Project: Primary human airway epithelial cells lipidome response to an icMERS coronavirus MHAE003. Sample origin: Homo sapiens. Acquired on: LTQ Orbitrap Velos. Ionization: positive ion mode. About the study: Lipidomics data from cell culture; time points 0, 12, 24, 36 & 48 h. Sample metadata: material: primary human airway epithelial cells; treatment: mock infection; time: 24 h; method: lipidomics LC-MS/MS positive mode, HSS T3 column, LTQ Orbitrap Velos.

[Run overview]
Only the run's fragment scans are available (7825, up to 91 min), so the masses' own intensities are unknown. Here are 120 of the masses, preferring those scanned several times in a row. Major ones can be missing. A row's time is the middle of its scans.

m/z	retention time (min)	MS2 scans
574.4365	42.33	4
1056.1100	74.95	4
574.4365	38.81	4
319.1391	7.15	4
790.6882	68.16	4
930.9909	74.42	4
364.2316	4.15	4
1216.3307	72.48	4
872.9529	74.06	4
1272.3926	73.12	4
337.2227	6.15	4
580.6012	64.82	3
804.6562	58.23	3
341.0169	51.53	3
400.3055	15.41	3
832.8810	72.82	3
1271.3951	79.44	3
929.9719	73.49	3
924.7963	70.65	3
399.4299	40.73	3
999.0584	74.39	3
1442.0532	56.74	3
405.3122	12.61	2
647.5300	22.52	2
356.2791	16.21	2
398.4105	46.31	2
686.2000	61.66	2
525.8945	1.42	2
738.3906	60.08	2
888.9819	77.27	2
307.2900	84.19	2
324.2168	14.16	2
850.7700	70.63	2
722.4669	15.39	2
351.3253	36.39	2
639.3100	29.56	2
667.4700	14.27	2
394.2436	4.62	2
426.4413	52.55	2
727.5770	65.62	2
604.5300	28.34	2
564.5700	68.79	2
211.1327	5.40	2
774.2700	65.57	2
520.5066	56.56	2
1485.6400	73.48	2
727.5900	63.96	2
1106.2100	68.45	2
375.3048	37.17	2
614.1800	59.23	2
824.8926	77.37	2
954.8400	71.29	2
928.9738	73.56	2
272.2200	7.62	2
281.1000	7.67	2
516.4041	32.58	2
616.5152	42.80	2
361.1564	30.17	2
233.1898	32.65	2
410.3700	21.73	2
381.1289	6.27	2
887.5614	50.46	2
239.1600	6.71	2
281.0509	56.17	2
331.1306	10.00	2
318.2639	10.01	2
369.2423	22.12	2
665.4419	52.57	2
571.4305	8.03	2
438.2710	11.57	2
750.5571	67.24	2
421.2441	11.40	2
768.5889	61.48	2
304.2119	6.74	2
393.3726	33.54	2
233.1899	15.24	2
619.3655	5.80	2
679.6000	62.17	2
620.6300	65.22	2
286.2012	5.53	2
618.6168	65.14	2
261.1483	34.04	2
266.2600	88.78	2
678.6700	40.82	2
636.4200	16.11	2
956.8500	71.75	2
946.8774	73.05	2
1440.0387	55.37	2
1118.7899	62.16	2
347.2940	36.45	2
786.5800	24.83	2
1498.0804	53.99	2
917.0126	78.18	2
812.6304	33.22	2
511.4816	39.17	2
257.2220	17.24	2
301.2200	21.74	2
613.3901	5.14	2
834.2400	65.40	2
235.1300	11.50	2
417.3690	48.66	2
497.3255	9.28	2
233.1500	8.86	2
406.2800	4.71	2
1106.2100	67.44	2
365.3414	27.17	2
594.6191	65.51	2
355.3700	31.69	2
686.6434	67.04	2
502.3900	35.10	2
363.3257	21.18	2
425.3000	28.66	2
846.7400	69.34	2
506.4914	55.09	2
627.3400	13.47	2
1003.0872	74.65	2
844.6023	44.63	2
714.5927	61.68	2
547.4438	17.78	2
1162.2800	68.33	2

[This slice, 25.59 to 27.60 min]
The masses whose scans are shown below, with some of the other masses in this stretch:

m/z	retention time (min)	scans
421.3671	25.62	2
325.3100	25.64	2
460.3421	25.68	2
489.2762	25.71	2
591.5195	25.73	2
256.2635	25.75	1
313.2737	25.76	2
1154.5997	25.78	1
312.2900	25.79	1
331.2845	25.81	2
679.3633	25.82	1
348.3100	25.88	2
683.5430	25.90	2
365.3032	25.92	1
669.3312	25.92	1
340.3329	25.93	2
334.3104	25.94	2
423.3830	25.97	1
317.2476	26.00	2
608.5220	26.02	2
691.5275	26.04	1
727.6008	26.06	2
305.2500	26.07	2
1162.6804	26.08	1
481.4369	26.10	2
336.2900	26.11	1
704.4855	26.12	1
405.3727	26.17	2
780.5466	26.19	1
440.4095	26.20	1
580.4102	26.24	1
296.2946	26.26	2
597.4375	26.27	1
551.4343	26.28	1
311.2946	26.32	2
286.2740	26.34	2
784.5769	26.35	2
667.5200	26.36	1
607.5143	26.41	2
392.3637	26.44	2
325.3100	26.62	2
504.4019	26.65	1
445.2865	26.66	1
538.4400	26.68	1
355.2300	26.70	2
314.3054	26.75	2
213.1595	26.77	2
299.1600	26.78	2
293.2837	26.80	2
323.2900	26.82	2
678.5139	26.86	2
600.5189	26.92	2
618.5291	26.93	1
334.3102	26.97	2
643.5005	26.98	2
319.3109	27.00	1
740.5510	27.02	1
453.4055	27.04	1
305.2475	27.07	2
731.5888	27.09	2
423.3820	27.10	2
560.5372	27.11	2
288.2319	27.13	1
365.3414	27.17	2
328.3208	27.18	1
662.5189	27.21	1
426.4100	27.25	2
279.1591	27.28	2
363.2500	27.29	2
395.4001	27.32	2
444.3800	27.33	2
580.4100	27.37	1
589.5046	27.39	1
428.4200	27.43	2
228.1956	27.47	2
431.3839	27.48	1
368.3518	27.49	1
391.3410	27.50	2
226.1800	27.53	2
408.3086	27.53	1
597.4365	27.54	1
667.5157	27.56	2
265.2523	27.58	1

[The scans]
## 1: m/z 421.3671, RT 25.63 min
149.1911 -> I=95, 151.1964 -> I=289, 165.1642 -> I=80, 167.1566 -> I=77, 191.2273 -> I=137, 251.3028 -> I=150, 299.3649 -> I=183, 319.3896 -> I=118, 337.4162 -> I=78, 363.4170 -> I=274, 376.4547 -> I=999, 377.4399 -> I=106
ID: Tentative composition C27H49O3+. Some main peaks are unassigned, so the spectrum may be mixed.

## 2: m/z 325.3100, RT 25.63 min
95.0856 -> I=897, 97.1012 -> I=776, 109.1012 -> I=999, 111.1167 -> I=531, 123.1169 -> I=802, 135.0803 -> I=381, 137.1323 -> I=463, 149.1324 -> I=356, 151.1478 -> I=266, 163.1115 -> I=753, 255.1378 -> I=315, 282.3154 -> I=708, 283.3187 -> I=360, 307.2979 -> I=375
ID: C21H41O2+; most likely C21H40O2 as [M+H]+. No structure assigned. Estimated probability 0.87.

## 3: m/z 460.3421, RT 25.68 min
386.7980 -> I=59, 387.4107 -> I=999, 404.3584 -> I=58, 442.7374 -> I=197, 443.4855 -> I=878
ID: Ion formula C28H46NO4+; adduct and structure open. This scan alone may not settle the call. Some main peaks are unassigned, so the spectrum may be mixed.

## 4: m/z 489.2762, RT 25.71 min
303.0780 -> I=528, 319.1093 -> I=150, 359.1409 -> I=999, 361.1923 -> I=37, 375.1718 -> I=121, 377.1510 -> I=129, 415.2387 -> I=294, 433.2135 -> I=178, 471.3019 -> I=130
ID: Mass differences fit C4H8 to 433.2135. Candidate ion formulas, none certain: C28H42O5P+ 0.17; C27H41N2O4S+ 0.08. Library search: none.

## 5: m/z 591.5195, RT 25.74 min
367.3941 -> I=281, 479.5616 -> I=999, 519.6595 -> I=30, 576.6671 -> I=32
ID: Likely inorganic or metal-containing ion. This scan alone may not settle the call. Estimated probability 0.78.

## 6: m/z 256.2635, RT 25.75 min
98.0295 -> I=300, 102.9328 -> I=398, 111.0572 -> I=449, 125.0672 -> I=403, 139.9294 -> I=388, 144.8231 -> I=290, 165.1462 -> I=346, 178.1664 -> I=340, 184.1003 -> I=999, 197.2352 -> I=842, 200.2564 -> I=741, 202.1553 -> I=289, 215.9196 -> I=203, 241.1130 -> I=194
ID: Tentative composition C16H34NO+. This scan alone may not settle the call. Some main peaks are unassigned, so the spectrum may be mixed.

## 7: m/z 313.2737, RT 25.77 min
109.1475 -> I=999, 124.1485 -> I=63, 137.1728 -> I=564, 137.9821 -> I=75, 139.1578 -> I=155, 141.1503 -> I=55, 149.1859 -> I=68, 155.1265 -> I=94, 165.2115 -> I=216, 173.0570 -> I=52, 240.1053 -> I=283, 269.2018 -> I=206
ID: Ion formula C19H37O3+; adduct and structure open. This scan alone may not settle the call. Some main peaks are unassigned, so the spectrum may be mixed.

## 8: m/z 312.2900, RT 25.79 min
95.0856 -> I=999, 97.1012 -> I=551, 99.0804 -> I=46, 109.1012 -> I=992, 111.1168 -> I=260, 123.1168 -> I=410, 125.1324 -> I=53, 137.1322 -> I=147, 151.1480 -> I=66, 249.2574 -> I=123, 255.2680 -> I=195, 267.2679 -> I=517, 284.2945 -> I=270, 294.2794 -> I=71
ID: C19H38NO2+; most likely C19H37NO2 as [M+H]+. No structure assigned. Estimated probability 0.86.
Possible structures for C19H37NO2 [M+H]+ (probability):
  CCCCCCCCCCCCCCCC(=O)CCNC=O (in silico) (0.15)
  N-formyloctadecanamide, CCCCCCCCCCCCCCCCCC(=O)NC=O (0.03)
  other (0.82)

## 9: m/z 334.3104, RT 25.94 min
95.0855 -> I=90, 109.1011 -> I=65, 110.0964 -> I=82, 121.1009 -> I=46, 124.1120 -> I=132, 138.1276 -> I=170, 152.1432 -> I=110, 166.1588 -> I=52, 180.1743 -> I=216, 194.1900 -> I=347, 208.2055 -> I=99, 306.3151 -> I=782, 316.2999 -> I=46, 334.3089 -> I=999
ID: Ion formula C22H40NO+; adduct and structure open. Estimated probability 0.99.

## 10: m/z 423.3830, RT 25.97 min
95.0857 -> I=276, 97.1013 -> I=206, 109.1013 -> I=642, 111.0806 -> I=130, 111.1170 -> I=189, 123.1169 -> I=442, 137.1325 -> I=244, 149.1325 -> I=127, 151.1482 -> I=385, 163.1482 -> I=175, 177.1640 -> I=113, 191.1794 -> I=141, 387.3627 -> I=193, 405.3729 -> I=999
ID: Ion formula C27H51O3+; adduct and structure open. Estimated probability 0.93.

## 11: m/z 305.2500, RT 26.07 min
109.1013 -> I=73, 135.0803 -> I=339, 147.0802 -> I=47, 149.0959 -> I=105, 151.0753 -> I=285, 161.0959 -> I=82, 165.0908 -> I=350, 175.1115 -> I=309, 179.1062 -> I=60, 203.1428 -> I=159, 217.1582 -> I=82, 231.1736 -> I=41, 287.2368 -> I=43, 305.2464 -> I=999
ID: No confident formula. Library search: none.

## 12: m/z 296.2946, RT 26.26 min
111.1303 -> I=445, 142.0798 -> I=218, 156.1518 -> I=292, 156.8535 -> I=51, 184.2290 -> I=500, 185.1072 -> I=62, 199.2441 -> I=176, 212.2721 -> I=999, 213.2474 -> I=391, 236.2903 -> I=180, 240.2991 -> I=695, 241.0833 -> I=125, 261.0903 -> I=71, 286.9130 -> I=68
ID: Tentative composition C19H38NO+. This scan alone may not settle the call. Some main peaks are unassigned, so the spectrum may be mixed.

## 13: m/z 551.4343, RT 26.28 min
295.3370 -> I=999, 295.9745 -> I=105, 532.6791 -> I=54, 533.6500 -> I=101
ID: Candidate ion formulas, none certain: C39H55N2+ 0.10. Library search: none.

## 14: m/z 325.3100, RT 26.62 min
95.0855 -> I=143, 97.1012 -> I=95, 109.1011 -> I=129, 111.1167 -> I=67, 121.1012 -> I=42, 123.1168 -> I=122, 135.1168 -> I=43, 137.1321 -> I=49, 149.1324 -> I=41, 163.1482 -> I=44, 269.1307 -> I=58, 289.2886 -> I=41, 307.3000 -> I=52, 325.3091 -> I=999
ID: C21H41O2+; most likely C21H40O2 as [M+H]+. No structure assigned. Estimated probability 0.90.

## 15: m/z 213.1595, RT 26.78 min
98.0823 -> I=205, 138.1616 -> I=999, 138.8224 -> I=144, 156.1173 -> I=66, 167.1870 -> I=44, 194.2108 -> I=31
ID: Ion formula C11H21N2O2+; adduct and structure open. This scan alone may not settle the call. Some main peaks are unassigned, so the spectrum may be mixed.

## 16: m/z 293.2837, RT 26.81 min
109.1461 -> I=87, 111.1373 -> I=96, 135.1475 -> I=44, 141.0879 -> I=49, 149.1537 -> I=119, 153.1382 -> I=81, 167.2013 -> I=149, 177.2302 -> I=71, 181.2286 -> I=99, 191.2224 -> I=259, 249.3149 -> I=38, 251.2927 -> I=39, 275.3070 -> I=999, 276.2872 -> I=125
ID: Ion formula C20H37O+; adduct and structure open. This scan alone may not settle the call. Some main peaks are unassigned, so the spectrum may be mixed.

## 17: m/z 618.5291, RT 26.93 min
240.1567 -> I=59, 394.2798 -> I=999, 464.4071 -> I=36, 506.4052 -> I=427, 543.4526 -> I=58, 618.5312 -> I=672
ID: Likely inorganic or metal-containing ion. This scan alone may not settle the call. Estimated probability 0.74.

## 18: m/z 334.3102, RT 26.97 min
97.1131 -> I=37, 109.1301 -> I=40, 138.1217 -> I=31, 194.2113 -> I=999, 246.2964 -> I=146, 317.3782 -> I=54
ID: Ion formula C22H40NO+; adduct and structure open. This scan alone may not settle the call. Some main peaks are unassigned, so the spectrum may be mixed.

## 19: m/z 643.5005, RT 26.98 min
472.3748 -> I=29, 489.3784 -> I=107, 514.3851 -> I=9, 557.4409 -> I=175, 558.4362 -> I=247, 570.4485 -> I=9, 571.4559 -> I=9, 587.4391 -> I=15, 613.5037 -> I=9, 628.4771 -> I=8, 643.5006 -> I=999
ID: Likely inorganic or metal-containing ion. This scan alone may not settle the call. Estimated probability 0.78.

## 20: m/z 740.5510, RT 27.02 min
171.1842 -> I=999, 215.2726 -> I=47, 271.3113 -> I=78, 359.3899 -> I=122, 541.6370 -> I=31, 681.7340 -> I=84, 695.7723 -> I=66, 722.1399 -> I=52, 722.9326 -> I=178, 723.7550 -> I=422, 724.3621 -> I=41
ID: Tentative composition C38H78NO12+. This scan alone may not settle the call. Some main peaks are unassigned, so the spectrum may be mixed.

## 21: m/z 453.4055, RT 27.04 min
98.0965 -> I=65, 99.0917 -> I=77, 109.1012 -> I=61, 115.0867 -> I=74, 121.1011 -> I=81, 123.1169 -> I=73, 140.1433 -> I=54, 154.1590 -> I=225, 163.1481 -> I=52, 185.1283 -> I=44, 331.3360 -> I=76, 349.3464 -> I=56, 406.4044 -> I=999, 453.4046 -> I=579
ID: Fragments with one fitting formula: 154.1590 C10H20N+, 123.1169 C9H15+, 121.1011 C9H13+, 115.0867 C5H11N2O+, 99.0917 C5H11N2+. Candidate ion formulas, none certain: C27H53N2O3+ 0.26. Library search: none.

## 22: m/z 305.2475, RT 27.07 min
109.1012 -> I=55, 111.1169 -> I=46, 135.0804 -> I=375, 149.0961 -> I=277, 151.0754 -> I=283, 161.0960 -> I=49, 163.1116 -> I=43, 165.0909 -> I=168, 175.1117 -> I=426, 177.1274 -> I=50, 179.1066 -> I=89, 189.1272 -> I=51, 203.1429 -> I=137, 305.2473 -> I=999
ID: Assigned product ions: 175.1117 C12H15O+, 135.0804 C9H11O+. Ion formula C20H33O2+; adduct and structure open. Estimated probability 1.00.

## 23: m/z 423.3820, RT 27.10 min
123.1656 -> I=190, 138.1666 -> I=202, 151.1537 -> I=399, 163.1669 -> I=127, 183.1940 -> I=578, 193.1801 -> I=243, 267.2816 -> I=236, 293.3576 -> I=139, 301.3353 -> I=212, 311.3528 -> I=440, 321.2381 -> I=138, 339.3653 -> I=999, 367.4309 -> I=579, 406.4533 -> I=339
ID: Ion formula C27H51O3+; adduct and structure open. This scan alone may not settle the call. Some main peaks are unassigned, so the spectrum may be mixed.

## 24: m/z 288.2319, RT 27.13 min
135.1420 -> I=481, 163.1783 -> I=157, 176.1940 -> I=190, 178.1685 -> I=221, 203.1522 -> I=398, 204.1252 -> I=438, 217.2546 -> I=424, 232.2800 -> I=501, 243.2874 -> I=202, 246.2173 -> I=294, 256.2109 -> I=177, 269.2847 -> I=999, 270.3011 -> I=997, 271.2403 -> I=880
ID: Tentative composition C19H30NO+. This scan alone may not settle the call.

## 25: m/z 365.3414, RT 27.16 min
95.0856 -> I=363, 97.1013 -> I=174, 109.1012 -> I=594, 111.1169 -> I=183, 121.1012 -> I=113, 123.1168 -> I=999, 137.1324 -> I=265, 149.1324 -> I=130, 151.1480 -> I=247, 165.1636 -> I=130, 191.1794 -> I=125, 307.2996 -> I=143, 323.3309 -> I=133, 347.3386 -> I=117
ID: C24H45O2+; most likely C24H44O2 as [M+H]+. No structure assigned. Estimated probability 0.81.

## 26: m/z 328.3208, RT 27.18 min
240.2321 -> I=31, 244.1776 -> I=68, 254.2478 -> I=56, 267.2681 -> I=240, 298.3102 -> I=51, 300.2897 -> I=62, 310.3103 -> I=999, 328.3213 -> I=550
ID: Mass differences fit H2O to 310.3103. Tentatively NAE 18:0, CCCCCCCCCCCCCCCCCC(=O)NCCO or a related isomer (C20H41NO2, [M+H]+). Estimated probability 0.57.
Possible structures for C20H41NO2 [M+H]+ (probability):
  NAE 18:0, CCCCCCCCCCCCCCCCCC(=O)NCCO (0.35)
  N-(hydroxymethyl)-N-methyloctadecanamide, CCCCCCCCCCCCCCCCCC(=O)N(C)CO (0.07)
  other (0.58)

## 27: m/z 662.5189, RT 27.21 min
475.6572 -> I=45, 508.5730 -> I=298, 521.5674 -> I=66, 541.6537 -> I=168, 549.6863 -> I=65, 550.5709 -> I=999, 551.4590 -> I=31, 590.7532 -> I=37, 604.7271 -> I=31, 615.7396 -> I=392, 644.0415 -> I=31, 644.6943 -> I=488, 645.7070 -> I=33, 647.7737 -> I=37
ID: Likely inorganic or metal-containing ion. This scan alone may not settle the call. Estimated probability 0.77.

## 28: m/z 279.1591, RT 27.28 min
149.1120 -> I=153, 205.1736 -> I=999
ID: Ion formula C16H23O4+; adduct and structure open. This scan alone may not settle the call. Some main peaks are unassigned, so the spectrum may be mixed.

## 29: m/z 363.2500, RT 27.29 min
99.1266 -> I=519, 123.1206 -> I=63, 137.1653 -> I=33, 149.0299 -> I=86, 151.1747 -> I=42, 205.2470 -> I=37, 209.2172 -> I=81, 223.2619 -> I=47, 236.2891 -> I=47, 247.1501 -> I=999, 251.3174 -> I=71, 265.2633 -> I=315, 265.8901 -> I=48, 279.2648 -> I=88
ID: Ion formula C22H35O4+; adduct and structure open. This scan alone may not settle the call.

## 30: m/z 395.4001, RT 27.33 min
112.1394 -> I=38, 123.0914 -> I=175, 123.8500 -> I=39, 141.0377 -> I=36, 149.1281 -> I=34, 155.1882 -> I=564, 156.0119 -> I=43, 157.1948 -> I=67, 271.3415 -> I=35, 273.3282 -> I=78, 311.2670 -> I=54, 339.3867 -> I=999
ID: Tentative composition C25H51N2O+. This scan alone may not settle the call. Estimated probability 0.76.

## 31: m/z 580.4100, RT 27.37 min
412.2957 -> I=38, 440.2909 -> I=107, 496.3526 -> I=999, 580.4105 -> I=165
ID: Tentative composition C35H54N3O4+. Estimated probability 0.64.

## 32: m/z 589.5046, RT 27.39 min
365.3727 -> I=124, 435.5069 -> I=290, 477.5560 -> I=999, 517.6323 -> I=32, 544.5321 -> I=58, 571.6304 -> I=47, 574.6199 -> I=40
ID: Likely inorganic or metal-containing ion. Estimated probability 0.80.

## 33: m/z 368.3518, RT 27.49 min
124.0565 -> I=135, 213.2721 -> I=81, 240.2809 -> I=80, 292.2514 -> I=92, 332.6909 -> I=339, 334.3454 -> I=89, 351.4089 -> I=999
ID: Tentative composition C23H46NO2+. Some main peaks are unassigned, so the spectrum may be mixed.

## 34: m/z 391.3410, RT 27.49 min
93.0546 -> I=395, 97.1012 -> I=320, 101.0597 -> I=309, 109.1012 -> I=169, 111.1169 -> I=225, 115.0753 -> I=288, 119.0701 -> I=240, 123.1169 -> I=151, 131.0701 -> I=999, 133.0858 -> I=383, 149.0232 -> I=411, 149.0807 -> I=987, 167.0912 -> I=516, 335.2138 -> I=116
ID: C22H47O5+; most likely C22H46O5 as [M+H]+. No structure assigned. Estimated probability 0.98.
Possible structures for C22H46O5 [M+H]+ (probability):
  CC(C)CCCC(C)CCCC(C)CCCOCC(O)COCC(O)CO (0.26)
  3-(3-hexadecoxy-2-hydroxypropoxy)propane-1,2-diol, CCCCCCCCCCCCCCCCOCC(O)COCC(O)CO (0.14)
  other (0.60)

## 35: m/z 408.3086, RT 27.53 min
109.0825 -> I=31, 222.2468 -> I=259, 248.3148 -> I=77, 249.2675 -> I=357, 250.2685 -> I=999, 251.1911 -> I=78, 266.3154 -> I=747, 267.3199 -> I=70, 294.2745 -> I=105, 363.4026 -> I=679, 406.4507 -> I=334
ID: Tentative composition C24H42NO4+. This scan alone may not settle the call. Some main peaks are unassigned, so the spectrum may be mixed.

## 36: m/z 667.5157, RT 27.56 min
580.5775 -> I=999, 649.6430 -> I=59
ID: Likely inorganic or metal-containing ion. Estimated probability 0.80.

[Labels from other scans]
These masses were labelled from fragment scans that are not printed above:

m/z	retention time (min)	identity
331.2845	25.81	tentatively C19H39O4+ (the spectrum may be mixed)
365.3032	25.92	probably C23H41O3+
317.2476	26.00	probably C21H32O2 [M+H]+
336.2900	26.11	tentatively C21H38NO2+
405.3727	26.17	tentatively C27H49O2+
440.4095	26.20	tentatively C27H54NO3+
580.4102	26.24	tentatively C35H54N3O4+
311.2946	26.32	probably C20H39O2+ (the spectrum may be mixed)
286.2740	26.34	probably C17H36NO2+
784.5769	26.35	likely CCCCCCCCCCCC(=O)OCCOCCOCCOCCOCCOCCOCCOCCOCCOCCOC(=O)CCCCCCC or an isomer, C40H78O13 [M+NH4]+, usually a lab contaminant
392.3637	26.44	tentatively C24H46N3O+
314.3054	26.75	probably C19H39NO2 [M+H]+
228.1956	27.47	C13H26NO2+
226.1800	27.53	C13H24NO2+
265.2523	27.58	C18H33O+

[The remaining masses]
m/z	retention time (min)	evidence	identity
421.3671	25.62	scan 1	tentatively C27H49O3+ (the spectrum may be mixed)
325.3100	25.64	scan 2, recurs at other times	probably C21H40O2 [M+H]+ (perhaps background, or a peak's tail)
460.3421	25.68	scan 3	probably C28H46NO4+ (the spectrum may be mixed)
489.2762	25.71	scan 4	no label
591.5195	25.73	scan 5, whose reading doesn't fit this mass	no label
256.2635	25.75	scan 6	tentatively C16H34NO+ (the spectrum may be mixed)
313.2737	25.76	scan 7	probably C19H37O3+ (the spectrum may be mixed)
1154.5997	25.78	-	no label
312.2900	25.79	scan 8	probably C19H37NO2 [M+H]+
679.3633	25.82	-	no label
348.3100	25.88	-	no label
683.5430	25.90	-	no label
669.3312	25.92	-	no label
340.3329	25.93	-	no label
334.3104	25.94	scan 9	C22H40NO+
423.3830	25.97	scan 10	C27H51O3+
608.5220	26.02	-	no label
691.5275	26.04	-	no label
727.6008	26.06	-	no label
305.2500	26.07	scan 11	no label
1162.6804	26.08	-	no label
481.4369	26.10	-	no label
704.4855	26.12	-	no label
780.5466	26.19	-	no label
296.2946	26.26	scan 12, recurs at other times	tentatively C19H38NO+ (the spectrum may be mixed) (perhaps background, or a peak's tail)
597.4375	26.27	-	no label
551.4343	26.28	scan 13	no label
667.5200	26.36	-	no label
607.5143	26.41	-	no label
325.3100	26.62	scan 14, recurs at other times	probably C21H40O2 [M+H]+ (perhaps background, or a peak's tail)
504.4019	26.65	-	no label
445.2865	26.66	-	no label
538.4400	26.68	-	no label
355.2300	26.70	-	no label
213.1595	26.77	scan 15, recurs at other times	probably C11H21N2O2+ (the spectrum may be mixed) (perhaps background, or a peak's tail)
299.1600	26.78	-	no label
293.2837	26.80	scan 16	probably C20H37O+ (the spectrum may be mixed)
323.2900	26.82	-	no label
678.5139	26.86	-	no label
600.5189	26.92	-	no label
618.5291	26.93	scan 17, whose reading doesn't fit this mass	no label
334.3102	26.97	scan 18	probably C22H40NO+ (the spectrum may be mixed)
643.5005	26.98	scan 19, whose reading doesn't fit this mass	no label
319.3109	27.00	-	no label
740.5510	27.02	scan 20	tentatively C38H78NO12+ (the spectrum may be mixed)
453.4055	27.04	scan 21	no label
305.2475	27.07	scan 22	C20H33O2+
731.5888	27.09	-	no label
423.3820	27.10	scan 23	probably C27H51O3+ (the spectrum may be mixed)
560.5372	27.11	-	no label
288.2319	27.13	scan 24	tentatively C19H30NO+
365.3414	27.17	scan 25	probably C24H44O2 [M+H]+
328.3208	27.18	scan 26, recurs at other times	tentatively NAE 18:0 or an isomer, C20H41NO2 [M+H]+ (perhaps background, or a peak's tail)
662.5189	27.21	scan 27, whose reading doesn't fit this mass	no label
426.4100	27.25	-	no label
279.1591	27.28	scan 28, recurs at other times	probably C16H23O4+ (the spectrum may be mixed) (perhaps background, or a peak's tail)
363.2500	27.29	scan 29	probably C22H35O4+
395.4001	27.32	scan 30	tentatively C25H51N2O+
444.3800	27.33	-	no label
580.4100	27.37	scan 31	tentatively C35H54N3O4+
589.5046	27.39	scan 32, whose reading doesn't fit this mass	no label
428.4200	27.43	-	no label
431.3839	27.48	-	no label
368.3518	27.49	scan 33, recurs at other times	tentatively C23H46NO2+ (the spectrum may be mixed) (perhaps background, or a peak's tail)
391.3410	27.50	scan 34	probably C22H46O5 [M+H]+
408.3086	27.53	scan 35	tentatively C24H42NO4+ (the spectrum may be mixed)
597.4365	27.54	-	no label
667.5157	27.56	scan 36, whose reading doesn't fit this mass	no label